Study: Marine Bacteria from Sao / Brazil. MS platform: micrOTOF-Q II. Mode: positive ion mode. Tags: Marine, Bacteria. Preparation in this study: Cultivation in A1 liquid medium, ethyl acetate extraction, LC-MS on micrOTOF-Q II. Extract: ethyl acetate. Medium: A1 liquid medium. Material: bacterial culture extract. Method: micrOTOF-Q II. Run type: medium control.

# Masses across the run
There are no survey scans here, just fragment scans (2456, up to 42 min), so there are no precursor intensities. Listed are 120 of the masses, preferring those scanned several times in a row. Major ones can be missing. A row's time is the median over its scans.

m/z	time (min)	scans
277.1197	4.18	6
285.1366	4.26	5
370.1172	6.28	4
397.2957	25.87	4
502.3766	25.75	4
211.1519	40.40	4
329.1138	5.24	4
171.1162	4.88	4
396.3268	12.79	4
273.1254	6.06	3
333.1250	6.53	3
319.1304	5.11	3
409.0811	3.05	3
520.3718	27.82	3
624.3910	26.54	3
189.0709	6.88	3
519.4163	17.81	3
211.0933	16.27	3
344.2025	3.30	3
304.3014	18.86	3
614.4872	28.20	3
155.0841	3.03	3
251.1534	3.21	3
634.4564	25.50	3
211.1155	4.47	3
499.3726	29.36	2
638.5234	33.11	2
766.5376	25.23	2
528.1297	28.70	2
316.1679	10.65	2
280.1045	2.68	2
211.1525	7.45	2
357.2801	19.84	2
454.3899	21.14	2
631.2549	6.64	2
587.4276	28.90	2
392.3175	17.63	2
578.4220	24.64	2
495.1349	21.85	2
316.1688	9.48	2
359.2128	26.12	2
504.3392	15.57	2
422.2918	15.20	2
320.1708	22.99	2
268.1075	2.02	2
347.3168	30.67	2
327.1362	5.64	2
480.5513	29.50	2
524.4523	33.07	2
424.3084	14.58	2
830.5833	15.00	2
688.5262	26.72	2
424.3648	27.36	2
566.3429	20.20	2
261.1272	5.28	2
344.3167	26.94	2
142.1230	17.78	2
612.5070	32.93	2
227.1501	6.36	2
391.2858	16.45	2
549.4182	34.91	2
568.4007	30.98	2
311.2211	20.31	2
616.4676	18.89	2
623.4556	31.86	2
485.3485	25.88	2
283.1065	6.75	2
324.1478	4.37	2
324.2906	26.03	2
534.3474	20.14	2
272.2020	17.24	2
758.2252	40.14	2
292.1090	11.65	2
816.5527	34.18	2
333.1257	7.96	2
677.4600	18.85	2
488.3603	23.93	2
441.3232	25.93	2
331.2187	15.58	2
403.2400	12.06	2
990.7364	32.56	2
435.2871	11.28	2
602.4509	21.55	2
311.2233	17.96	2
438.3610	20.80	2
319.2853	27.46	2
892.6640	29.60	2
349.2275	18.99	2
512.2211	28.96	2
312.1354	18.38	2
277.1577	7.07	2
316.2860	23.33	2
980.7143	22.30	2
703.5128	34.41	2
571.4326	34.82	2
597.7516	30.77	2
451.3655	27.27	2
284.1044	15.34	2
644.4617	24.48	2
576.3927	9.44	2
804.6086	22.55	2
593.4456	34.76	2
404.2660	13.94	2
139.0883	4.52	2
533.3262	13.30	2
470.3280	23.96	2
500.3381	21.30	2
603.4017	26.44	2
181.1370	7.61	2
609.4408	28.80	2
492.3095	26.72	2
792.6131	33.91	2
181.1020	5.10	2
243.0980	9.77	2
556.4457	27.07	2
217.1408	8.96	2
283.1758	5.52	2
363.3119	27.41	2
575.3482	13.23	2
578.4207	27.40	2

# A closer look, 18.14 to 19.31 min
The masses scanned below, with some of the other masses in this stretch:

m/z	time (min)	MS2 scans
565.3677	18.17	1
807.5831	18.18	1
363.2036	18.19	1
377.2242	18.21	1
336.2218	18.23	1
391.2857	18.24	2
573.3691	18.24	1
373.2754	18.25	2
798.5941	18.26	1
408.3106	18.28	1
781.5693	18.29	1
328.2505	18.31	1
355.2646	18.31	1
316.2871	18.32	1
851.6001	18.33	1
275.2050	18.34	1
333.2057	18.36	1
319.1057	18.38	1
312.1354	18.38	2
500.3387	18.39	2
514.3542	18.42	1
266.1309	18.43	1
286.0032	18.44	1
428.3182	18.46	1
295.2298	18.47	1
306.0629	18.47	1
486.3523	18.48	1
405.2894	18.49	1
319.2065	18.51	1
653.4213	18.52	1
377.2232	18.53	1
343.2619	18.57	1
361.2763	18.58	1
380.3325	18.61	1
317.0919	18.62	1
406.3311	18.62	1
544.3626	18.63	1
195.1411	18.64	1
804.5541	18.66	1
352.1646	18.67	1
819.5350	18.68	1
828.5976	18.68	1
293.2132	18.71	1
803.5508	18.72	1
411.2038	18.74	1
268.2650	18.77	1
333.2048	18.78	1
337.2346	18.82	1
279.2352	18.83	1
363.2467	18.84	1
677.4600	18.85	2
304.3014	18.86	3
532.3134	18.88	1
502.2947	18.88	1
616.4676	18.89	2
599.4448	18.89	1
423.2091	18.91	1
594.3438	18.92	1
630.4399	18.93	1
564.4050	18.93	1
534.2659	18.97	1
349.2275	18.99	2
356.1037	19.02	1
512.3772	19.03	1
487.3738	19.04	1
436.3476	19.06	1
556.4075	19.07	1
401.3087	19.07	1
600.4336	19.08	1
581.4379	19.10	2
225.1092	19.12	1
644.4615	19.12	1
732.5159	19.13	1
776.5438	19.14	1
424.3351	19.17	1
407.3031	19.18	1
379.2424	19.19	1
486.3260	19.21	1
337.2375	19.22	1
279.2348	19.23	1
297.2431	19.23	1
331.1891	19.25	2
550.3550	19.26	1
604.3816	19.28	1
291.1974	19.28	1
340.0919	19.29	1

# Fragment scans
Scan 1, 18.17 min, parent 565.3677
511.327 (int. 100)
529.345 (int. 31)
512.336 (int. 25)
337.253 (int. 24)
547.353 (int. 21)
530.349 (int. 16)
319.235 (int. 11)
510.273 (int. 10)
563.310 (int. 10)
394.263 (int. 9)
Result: Neutral losses: H2O to 547.353, 3 H2O to 511.327.

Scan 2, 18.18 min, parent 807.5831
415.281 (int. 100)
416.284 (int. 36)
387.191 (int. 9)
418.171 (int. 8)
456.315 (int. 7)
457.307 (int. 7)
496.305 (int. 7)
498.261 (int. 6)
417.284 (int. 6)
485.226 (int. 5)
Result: Ion formula probably C48H80NaO8+. (p = 0.60)

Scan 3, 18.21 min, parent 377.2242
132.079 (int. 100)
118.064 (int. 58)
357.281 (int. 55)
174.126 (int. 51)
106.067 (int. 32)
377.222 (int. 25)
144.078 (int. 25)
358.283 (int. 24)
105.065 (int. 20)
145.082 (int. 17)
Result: Assigned ions: 132.079 C9H10N+, 118.064 C8H8N+. Ion formula probably C24H29N2O2+. (p = 0.57).
Possible structures (probability):
CCc1cc2c([nH]1)C1CCC(CC)CC1C1C(=O)N(c3ccccc3)C(=O)C21 as [M+H]+, p=0.15
CCC1CCC2c3[nH]c(C)cc3C3C(=O)N(c4ccc(C)cc4)C(=O)C3C2C1 as [M+H]+, p=0.05
CC1(C)C(C=CNc2ccccc2)=[N+](CCCCCC(=O)O)c2ccccc21 as [M]+, p=0.04
something else, p=0.76

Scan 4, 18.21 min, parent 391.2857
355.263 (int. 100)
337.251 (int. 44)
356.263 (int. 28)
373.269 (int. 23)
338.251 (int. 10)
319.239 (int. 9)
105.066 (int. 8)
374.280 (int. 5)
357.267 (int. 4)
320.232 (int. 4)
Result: The ion is C24H39O4+. (p = 1.00)

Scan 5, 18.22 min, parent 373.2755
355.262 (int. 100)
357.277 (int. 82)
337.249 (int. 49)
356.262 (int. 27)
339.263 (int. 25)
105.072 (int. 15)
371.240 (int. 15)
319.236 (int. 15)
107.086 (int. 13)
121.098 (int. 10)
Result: The ion is C24H37O3+. May be an in-source fragment.

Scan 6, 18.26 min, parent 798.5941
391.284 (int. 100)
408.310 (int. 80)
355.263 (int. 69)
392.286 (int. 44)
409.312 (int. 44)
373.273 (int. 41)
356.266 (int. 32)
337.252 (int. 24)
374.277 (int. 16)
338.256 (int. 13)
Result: The ion is C48H80NO8+. Another ion of the same compound would help confirm this. (p = 0.91)

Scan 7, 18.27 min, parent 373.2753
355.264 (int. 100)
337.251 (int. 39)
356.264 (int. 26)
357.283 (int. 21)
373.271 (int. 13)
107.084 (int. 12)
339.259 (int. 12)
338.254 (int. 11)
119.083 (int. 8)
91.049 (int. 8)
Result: The ion is C24H37O3+. May be an in-source fragment. (p = 0.98)

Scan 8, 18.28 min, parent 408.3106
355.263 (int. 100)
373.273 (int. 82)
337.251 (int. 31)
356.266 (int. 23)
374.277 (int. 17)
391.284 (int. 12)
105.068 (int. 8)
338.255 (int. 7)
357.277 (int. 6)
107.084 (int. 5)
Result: Fragment formulas: 391.284 C24H39O4+, 373.273 C24H37O3+, 355.263 C24H35O2+, 337.251 C24H33O+. Ion C24H42NO4+, likely [M+NH4]+ of C24H38O4; structure open. (p = 0.99) Likely class: Steroids and steroid derivatives.

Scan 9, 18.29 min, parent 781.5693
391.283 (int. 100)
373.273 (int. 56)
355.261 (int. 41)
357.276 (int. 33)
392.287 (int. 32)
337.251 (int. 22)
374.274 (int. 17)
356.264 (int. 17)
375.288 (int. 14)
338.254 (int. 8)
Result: The ion is C48H77O8+. (p = 1.00) Likely class: Steroids and steroid derivatives.

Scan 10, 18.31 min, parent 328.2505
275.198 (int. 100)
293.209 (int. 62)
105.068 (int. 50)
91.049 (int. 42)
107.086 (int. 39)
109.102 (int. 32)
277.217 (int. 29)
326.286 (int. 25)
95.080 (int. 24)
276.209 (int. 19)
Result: Tentative formulas, best first: C18H34NO4+ 0.91. If right, neutral C18H33NO4, [M+H]+. Assuming C18H34NO4+: assigned product ions: 293.209 C18H29O3+, 275.198 C18H27O2+, 105.068 C8H9+. Neutral losses: H2O + NH3 to 293.209.

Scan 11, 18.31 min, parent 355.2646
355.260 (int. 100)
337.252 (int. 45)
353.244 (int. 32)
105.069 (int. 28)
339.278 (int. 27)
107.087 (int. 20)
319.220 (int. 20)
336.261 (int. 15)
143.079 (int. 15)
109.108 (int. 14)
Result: Ion formula probably C24H35O2+. May be an in-source fragment.

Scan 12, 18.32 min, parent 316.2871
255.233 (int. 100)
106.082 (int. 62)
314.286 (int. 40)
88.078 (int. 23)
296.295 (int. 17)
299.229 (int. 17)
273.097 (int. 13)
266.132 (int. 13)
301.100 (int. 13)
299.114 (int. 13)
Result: Ion formula probably C18H38NO3+.

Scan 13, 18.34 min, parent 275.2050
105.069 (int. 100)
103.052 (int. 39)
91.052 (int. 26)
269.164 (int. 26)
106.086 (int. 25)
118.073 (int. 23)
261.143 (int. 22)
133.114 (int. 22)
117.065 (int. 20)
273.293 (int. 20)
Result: Fragments with one fitting formula: 106.086 C4H12NO2+.

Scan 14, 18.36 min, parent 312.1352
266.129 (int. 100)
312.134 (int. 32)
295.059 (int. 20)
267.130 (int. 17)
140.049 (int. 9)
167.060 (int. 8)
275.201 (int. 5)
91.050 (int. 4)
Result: Ion C17H18N3O3+, likely [M+H]+ of C17H17N3O3; structure open. (p = 0.99).
Possible structures for C17H17N3O3 [M+H]+ (probability):
CC(C)C(NC(=O)c1cc2c(cn1)[nH]c1ccccc12)C(=O)O, p=0.46
something else, p=0.54

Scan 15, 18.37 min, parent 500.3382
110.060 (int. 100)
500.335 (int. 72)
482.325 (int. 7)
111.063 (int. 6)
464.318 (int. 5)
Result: Ion C30H46NO5+, likely [M+H]+ of C30H45NO5; structure open. (p = 0.99)

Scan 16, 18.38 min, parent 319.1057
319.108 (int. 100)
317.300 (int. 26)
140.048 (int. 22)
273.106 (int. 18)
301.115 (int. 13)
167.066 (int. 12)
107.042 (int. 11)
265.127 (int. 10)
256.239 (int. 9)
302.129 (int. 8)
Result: Unknown.

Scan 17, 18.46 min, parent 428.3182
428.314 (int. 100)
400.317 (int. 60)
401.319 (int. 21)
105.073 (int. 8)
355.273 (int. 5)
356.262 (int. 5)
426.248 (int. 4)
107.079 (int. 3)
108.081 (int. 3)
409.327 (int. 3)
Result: Peaks explained: 400.317 C26H42NO2+, 108.081 C7H10N+. Ion formula probably C27H42NO3+. (p = 0.58)

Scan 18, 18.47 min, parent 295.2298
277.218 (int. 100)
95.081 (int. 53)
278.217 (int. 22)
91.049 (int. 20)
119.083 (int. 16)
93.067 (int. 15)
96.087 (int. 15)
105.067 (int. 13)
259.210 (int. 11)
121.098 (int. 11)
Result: Ion formula probably C18H31O3+. Much of the strong signal is not assigned to this ion.

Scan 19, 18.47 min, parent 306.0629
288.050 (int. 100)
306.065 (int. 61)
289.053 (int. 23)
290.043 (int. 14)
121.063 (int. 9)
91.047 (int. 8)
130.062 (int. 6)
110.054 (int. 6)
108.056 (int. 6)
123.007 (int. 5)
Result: Tentative formulas, best first: C14H12NO7+ 0.95. If right, neutral C14H11NO7, [M+H]+. Neutral losses: H2O to 288.050.

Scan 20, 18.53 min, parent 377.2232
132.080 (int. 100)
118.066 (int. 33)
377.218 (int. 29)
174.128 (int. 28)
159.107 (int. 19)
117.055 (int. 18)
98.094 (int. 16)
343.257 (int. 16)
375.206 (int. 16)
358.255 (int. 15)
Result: Fragments with one fitting formula: 132.080 C9H10N+.

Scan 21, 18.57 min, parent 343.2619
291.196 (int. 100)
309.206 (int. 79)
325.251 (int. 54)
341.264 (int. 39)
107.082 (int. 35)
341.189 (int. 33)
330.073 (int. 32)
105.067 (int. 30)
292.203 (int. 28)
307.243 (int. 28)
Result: No annotation.

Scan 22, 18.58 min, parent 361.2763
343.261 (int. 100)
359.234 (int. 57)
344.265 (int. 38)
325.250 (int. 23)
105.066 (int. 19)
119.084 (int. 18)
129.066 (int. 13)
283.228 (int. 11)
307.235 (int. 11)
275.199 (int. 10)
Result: Assigned product ions: 343.261 C23H35O2+, 325.250 C23H33O+. Ion formula probably C23H37O3+. (p = 0.90)

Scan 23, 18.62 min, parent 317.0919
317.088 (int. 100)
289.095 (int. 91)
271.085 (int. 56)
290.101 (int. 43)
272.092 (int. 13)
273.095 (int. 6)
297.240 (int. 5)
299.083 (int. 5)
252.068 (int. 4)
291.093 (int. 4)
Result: Neutral losses: CO to 289.095, CH2O2 to 271.085.

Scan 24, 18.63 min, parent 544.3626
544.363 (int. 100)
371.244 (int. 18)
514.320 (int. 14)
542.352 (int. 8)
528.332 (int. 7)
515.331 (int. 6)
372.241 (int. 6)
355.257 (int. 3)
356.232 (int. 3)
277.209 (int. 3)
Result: No confident match or formula.

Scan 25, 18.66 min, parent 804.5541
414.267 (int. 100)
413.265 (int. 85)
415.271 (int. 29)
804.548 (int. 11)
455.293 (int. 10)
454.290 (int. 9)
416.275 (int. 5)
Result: The ion is C48H76NaO8+. What was isolated is the M+1 isotope of that ion.

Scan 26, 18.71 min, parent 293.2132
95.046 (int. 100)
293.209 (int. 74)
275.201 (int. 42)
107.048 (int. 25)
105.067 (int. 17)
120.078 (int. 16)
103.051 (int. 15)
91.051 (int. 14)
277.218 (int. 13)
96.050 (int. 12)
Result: Ion C18H29O3+, likely [M+H]+ of C18H28O3; structure open.

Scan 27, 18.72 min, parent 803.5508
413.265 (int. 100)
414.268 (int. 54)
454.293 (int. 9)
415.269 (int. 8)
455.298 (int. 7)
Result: The ion is C48H76NaO8+. (p = 1.00) Likely class: Steroids and steroid derivatives.

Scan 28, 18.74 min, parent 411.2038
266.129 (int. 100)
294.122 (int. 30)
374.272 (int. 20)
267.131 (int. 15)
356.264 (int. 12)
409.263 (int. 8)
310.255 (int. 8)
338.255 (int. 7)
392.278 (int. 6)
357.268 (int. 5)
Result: Ion C22H27N4O4+, likely [M+H]+ of C22H26N4O4; structure open. (p = 0.84).
Possible structures for C22H26N4O4 [M+H]+ (probability):
CC(C)C(NC(=O)C(NC(=O)c1cc2c(cn1)[nH]c1ccccc12)C(C)C)C(=O)O, p=0.48
something else, p=0.52

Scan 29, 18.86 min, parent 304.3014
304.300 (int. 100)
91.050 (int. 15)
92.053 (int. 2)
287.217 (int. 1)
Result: Ion formula probably C21H38N+.

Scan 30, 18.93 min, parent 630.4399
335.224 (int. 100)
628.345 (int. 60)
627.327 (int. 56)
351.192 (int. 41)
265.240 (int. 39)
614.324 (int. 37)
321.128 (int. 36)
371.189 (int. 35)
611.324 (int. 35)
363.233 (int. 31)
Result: No confident match or formula.

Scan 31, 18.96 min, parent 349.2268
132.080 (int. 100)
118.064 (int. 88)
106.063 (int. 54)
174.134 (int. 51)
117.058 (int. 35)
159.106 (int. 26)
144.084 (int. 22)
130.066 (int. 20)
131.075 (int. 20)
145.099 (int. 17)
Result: Fragments with one fitting formula: 132.080 C9H10N+.

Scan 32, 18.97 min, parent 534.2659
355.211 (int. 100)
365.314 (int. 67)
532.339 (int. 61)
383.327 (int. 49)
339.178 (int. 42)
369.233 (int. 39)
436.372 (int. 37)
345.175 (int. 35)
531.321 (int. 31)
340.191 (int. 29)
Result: No confident match or formula.

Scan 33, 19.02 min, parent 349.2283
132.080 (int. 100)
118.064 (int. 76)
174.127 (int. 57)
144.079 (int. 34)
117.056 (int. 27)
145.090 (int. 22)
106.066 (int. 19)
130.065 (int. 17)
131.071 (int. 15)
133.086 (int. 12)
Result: Tentative formulas, best first: C15H33N4O3S+ 0.08. Fragments with one fitting formula: 174.127 C12H16N+, 130.065 C9H8N+. Often a marker: 130.065 (indole methylene); isomers are possible.

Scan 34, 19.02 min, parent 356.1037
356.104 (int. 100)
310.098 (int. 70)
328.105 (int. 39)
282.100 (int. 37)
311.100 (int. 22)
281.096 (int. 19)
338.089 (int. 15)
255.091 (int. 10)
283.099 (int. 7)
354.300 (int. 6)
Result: Ion C21H14N3O3+, likely [M+H]+ of C21H13N3O3; structure open. (p = 0.94).
Possible structures for C21H13N3O3 [M+H]+ (probability):
O=C(O)c1cc2c([nH]c3ccccc32)c(=O)c(-c2c[nH]c3ccccc23)n1, p=0.33
Pityriacitrin B, O=C(O)c1cc2c([nH]c3ccccc32)c(C(=O)c2c[nH]c3ccccc23)n1, p=0.04
something else, p=0.63

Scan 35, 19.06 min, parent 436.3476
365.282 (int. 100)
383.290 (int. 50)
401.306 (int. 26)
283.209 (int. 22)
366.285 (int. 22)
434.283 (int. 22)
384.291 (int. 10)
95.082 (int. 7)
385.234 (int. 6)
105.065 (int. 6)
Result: Tentative formulas, best first: C26H46NO4+ 0.10. Neutral losses: H2O + NH3 to 401.306.

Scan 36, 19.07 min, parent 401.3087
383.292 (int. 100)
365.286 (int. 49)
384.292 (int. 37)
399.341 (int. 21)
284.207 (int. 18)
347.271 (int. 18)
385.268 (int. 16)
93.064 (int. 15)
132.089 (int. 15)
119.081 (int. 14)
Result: Ion formula probably C26H41O3+.

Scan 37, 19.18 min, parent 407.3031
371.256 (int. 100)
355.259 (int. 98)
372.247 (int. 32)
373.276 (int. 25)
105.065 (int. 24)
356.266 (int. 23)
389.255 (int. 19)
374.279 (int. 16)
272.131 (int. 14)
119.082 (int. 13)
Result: Tentative formulas, best first: C22H39N4O3+ 0.11.

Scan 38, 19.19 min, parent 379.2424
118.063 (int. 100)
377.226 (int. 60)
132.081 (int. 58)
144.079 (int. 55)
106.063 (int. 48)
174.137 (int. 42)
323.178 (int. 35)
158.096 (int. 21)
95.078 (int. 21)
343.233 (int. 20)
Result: Neutral losses: C4H8 to 323.178. Fragments with one fitting formula: 158.096 C11H12N+, 132.081 C9H10N+.

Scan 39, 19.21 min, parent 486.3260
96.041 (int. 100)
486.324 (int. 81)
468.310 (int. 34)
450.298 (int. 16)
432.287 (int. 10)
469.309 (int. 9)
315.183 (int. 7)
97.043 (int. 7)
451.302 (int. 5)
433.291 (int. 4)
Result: Neutral losses: H2O to 468.310, 2 H2O to 450.298, 3 H2O to 432.287.

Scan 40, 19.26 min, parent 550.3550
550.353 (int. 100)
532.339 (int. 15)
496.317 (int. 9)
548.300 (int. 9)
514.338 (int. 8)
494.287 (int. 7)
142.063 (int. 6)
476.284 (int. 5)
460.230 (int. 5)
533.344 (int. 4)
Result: Neutral losses: H2O to 532.339, 3 H2O to 496.317, C4H8 to 494.287.

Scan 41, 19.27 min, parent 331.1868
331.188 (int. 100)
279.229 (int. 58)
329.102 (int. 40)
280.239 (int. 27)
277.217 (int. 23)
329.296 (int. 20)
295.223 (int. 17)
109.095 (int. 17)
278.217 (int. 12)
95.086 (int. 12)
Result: Fragments with one fitting formula: 95.086 C7H11+.

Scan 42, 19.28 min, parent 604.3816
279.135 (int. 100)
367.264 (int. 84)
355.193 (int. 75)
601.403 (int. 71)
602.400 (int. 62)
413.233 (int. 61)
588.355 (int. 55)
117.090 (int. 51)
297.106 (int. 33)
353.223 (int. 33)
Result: Tentative formulas, best first: C33H54N3O5S+ 0.09.

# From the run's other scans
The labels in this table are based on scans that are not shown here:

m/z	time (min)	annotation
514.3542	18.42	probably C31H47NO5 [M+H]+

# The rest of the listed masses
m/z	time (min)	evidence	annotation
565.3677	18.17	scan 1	unlabelled
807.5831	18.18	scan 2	tentatively C48H80NaO8+
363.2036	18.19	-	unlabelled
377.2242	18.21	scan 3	tentatively C24H29N2O2+
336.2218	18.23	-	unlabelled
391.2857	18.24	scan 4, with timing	probably [M+H]+ of the molecule that gives 408.3106 (C24H38O4)
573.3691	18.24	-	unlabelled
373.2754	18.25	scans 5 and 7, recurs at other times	probably C24H37O3+ (perhaps background, or a peak's tail)
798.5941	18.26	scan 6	probably C48H80NO8+
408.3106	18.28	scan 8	probably C24H38O4 [M+NH4]+
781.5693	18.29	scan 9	C48H77O8+
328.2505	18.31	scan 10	unlabelled
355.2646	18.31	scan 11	tentatively C24H35O2+
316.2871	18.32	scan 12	tentatively C18H38NO3+
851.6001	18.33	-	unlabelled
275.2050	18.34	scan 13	unlabelled
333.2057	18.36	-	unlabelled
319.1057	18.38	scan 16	unlabelled
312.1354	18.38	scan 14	probably C17H17N3O3 [M+H]+
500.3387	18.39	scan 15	probably C30H45NO5 [M+H]+
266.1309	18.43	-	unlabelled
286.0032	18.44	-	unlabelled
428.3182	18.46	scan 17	tentatively C27H42NO3+
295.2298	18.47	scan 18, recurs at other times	tentatively C18H31O3+ (the spectrum may be mixed) (perhaps background, or a peak's tail)
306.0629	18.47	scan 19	unlabelled
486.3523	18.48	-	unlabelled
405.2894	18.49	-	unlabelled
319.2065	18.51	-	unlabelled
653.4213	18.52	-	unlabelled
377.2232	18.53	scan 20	unlabelled
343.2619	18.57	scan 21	unlabelled
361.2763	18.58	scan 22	tentatively C23H37O3+
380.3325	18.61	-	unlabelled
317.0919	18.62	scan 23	unlabelled
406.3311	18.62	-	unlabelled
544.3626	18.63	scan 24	unlabelled
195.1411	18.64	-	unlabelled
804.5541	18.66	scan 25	perhaps an isotope peak of C48H76NaO8+
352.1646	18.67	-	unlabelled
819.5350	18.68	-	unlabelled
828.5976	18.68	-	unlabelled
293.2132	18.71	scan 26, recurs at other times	probably C18H28O3 [M+H]+ (perhaps background, or a peak's tail)
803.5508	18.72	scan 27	C48H76NaO8+
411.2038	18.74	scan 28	probably C22H26N4O4 [M+H]+
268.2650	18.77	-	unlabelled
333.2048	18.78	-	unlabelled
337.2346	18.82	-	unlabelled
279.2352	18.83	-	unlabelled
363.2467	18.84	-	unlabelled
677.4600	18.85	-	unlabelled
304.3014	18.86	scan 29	tentatively C21H38N+
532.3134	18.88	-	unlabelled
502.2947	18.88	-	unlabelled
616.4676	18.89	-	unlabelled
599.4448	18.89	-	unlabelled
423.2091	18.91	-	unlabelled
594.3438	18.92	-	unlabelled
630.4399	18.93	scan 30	unlabelled
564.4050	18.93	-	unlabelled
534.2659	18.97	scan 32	unlabelled
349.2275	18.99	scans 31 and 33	unlabelled
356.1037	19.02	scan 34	probably C21H13N3O3 [M+H]+
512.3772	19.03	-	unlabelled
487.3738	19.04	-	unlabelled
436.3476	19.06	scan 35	unlabelled
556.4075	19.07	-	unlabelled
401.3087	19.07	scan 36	tentatively C26H41O3+
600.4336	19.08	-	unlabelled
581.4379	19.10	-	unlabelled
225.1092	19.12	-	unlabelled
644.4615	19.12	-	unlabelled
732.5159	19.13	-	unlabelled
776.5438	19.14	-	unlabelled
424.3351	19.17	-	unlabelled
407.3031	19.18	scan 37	unlabelled
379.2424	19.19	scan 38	unlabelled
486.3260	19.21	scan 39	unlabelled
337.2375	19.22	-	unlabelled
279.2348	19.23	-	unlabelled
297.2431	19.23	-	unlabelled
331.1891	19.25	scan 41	unlabelled
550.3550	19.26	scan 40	unlabelled
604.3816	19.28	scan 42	unlabelled
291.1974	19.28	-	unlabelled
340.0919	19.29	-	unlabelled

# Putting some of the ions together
- At 18.28 min, 2 masses probably come from one molecule, C24H38O4: 408.3106 [M+NH4]+ and 391.2857 [M+H]+.